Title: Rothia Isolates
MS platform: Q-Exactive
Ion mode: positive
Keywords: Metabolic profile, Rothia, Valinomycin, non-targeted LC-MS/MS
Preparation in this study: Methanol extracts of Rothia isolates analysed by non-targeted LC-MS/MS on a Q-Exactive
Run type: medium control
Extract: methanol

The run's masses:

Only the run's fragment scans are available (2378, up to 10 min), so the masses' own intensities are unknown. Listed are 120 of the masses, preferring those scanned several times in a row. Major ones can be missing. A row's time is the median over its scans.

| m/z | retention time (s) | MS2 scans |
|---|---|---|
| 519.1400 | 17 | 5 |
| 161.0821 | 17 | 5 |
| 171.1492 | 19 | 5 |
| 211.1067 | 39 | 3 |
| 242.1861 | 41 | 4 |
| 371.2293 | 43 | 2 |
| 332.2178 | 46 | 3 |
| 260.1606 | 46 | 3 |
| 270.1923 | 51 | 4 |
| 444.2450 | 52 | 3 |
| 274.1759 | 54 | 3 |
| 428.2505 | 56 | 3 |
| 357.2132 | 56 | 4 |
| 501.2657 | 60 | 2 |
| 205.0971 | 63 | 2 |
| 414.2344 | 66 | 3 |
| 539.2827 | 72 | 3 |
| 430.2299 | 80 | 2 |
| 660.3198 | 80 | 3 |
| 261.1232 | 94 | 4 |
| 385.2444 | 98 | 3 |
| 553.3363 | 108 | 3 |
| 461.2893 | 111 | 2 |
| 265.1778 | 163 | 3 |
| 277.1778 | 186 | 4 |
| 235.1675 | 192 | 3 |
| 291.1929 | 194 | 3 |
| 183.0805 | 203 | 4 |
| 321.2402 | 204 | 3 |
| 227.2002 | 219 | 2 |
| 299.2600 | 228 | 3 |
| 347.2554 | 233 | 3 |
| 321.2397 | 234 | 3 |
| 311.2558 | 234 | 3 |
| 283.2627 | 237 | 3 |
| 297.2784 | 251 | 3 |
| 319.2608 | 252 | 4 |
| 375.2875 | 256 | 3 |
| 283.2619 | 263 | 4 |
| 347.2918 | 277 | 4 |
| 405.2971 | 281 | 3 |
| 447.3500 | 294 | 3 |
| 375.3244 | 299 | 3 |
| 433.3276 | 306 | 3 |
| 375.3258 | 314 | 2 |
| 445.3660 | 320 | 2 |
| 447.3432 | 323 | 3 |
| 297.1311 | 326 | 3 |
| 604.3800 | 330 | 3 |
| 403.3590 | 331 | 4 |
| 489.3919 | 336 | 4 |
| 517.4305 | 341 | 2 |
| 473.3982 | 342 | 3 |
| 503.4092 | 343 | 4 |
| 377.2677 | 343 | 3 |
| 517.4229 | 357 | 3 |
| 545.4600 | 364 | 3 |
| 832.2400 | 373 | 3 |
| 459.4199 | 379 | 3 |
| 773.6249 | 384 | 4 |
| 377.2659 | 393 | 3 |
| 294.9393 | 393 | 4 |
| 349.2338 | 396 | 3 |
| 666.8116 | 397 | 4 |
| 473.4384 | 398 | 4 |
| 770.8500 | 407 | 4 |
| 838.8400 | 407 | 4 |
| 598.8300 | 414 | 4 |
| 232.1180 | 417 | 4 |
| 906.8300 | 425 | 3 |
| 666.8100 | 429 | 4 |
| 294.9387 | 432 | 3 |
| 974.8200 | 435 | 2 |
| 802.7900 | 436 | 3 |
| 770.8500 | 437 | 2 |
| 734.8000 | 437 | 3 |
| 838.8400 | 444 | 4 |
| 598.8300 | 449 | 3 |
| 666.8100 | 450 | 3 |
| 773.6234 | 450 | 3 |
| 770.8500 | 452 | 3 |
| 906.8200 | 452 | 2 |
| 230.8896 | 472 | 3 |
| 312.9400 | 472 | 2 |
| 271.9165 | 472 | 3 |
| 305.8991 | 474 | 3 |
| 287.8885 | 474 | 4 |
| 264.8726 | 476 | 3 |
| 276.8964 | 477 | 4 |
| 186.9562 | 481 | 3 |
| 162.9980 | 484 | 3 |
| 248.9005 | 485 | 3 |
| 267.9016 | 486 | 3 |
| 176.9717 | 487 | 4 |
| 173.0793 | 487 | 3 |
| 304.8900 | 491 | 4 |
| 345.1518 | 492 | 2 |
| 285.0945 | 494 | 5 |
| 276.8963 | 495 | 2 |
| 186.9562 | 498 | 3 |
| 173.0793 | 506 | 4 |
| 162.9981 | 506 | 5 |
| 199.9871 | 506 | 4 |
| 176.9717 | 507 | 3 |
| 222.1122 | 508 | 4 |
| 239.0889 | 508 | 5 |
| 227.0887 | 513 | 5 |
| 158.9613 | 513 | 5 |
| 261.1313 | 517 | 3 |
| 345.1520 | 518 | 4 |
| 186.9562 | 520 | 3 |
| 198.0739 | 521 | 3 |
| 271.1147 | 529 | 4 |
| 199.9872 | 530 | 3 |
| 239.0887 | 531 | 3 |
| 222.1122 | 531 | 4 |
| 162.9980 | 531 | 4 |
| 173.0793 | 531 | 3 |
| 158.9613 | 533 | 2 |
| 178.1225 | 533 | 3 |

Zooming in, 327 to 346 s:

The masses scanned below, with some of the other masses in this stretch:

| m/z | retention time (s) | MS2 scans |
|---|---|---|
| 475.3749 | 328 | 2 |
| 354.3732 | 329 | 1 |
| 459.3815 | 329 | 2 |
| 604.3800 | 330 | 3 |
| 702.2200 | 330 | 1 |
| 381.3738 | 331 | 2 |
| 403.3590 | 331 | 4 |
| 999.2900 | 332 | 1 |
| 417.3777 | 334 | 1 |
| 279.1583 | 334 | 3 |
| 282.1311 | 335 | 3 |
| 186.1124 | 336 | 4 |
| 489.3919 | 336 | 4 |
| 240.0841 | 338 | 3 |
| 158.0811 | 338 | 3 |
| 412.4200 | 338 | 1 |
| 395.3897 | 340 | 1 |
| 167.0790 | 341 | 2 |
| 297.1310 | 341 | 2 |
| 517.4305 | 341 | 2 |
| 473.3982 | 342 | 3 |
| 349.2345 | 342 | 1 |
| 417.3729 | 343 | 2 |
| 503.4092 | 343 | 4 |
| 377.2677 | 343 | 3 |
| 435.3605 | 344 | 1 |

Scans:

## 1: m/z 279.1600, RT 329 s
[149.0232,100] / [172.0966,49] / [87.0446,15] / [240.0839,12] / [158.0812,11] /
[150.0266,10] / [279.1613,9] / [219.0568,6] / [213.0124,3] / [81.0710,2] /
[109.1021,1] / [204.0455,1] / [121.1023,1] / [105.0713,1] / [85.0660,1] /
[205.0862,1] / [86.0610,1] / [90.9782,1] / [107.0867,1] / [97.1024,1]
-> Ion C16H23O4+, likely [M+H]+ of C16H22O4; structure open.
Structure candidates for C16H22O4 [M+H]+, most likely first:
Dibutyl phthalate, CCCCOC(=O)c1ccccc1C(=O)OCCCC: 0.26
Diisobutyl phthalate, CC(C)COC(=O)c1ccccc1C(=O)OCC(C)C: 0.03
not listed: 0.71
Peaks:
87.0446 C4H7O2+
149.0232 C8H5O3+
279.1613 C16H23O4+ (precursor)

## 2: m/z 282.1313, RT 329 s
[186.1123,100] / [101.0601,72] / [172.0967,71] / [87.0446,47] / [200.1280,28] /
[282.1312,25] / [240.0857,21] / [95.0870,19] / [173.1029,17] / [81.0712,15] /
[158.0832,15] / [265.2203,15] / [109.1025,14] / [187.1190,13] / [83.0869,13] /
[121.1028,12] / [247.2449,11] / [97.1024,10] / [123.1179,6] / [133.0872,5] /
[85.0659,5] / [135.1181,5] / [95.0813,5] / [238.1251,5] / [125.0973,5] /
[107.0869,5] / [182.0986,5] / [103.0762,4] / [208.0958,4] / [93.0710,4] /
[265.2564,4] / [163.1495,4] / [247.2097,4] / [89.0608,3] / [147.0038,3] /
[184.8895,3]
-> By mass alone: 172.0967 C8H14NO3+, 101.0601 C5H9O2+, 87.0446 C4H7O2+.

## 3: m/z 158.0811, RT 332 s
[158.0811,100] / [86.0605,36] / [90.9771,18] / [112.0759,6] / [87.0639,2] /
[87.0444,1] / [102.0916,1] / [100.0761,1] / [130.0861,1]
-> The ion is C7H12NO3+.
Peaks:
86.0605 C4H8NO+
112.0759 C6H10NO+
158.0811 C7H12NO3+ (precursor)

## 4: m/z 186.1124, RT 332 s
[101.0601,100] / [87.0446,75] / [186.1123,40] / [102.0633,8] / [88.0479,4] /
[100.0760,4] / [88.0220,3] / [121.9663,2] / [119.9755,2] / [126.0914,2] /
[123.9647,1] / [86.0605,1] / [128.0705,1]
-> The ion is C9H16NO3+.
Peaks:
87.0446 C4H7O2+
101.0601 C5H9O2+
186.1123 C9H16NO3+ (precursor)

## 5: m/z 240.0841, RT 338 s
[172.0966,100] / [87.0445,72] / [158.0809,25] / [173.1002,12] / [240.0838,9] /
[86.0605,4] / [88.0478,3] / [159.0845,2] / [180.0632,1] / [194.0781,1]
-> Ion C9H15NNaO5+, likely [M+Na]+ of C9H15NO5; structure open. This ion alone may not settle the call.
Peaks:
86.0605 C4H8NO+
87.0445 C4H7O2+
158.0809 C7H12NO3+
172.0966 C8H14NO3+
240.0838 C9H15NNaO5+ (precursor)

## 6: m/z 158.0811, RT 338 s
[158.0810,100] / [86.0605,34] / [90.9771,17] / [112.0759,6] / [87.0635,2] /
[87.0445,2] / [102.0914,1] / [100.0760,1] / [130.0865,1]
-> The ion is C7H12NO3+.
Peaks:
86.0605 C4H8NO+
87.0445 C4H7O2+
102.0914 C5H12NO+
112.0759 C6H10NO+
158.0810 C7H12NO3+ (precursor)

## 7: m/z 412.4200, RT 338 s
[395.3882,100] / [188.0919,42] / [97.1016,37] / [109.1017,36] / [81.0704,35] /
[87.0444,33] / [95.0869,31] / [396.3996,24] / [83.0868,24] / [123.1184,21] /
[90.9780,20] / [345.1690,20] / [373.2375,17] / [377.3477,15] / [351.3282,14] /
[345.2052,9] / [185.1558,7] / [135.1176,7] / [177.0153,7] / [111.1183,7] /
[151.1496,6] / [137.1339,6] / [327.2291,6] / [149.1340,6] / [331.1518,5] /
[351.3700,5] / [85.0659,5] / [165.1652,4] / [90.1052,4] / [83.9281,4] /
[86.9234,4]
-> By mass alone: 109.1017 C8H13+, 97.1016 C7H13+, 87.0444 C4H7O2+, 81.0704 C6H9+.

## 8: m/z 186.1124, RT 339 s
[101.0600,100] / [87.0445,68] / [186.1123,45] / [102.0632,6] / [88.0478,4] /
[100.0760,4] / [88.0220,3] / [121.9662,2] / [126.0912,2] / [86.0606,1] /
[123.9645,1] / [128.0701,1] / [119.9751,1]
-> The ion is C9H16NO3+.
Peaks:
87.0445 C4H7O2+
101.0600 C5H9O2+
186.1123 C9H16NO3+ (precursor)

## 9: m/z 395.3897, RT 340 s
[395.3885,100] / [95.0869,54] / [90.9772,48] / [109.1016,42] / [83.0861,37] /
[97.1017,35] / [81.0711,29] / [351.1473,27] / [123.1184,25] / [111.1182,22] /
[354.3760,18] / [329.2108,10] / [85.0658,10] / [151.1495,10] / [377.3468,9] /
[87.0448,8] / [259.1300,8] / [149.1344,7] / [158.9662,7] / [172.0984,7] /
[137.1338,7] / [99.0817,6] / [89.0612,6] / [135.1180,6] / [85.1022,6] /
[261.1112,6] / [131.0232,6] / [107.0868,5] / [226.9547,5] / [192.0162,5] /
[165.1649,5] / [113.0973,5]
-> By mass alone: 109.1016 C8H13+, 97.1017 C7H13+.

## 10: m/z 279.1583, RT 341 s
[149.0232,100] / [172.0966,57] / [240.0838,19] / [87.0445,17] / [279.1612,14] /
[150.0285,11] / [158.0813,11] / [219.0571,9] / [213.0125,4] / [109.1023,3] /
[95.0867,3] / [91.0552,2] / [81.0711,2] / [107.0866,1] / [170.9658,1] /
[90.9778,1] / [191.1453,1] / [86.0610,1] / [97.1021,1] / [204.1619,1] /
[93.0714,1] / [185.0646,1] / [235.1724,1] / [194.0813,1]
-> Ion C16H23O4+, likely [M+H]+ of C16H22O4; structure open.
Structure candidates for C16H22O4 [M+H]+, most likely first:
Dibutyl phthalate, CCCCOC(=O)c1ccccc1C(=O)OCCCC: 0.26
Diisobutyl phthalate, CC(C)COC(=O)c1ccccc1C(=O)OCC(C)C: 0.03
not listed: 0.71
Peaks:
87.0445 C4H7O2+
149.0232 C8H5O3+
279.1612 C16H23O4+ (precursor)

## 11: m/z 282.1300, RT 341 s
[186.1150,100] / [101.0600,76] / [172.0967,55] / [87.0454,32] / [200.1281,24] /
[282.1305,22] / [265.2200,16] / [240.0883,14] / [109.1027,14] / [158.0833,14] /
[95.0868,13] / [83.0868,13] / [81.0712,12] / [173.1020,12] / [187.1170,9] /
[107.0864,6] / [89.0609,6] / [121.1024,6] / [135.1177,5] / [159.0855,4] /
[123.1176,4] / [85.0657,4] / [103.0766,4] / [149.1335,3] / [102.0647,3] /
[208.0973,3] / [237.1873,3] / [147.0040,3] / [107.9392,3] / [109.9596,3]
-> By mass alone: 172.0967 C8H14NO3+, 101.0600 C5H9O2+.

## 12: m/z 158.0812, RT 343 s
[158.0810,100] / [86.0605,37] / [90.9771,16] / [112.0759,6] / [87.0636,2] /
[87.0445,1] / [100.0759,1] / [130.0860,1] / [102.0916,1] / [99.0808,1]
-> The ion is C7H12NO3+.
Peaks:
86.0605 C4H8NO+
112.0759 C6H10NO+
158.0810 C7H12NO3+ (precursor)

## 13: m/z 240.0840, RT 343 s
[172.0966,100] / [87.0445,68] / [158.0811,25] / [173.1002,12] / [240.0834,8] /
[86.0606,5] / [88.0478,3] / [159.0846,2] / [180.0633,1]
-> Ion C9H15NNaO5+, likely [M+Na]+ of C9H15NO5; structure open. This ion alone may not settle the call.
Peaks:
86.0606 C4H8NO+
87.0445 C4H7O2+
158.0811 C7H12NO3+
172.0966 C8H14NO3+
240.0834 C9H15NNaO5+ (precursor)

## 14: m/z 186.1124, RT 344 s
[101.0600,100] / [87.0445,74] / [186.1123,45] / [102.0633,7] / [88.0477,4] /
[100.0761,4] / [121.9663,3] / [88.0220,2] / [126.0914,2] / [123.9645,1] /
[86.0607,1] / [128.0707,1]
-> The ion is C9H16NO3+.
Peaks:
87.0445 C4H7O2+
101.0600 C5H9O2+
186.1123 C9H16NO3+ (precursor)

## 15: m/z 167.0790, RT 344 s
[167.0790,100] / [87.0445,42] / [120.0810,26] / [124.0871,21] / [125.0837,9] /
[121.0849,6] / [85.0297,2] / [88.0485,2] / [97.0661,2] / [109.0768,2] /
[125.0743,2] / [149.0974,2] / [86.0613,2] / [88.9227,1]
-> By mass alone: 87.0445 C4H7O2+.

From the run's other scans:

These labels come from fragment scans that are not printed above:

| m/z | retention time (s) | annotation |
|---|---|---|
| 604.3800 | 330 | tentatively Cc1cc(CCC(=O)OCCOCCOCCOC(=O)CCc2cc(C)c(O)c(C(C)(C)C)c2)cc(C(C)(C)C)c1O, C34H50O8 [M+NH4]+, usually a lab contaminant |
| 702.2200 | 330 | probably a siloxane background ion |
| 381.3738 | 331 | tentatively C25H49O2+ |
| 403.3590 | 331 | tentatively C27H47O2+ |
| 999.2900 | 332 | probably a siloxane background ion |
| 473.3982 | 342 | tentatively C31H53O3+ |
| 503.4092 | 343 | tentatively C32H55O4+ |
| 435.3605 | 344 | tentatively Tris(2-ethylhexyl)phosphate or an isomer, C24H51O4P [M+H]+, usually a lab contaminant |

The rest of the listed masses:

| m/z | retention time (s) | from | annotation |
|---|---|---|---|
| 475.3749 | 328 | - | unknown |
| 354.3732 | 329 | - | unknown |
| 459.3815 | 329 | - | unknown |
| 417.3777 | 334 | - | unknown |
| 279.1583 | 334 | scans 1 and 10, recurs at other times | probably C16H22O4 [M+H]+ (perhaps background, or a peak's tail) |
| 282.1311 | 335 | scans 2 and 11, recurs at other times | unknown (perhaps background, or a peak's tail) |
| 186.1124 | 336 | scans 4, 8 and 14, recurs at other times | C9H16NO3+ (perhaps background, or a peak's tail) |
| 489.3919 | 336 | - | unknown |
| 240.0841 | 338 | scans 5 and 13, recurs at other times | probably C9H15NO5 [M+Na]+ (perhaps background, or a peak's tail) |
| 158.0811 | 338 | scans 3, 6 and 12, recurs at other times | C7H12NO3+ (perhaps background, or a peak's tail) |
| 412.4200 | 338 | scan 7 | unknown |
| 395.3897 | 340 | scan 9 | unknown |
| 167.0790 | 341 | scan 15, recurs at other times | unknown (perhaps background, or a peak's tail) |
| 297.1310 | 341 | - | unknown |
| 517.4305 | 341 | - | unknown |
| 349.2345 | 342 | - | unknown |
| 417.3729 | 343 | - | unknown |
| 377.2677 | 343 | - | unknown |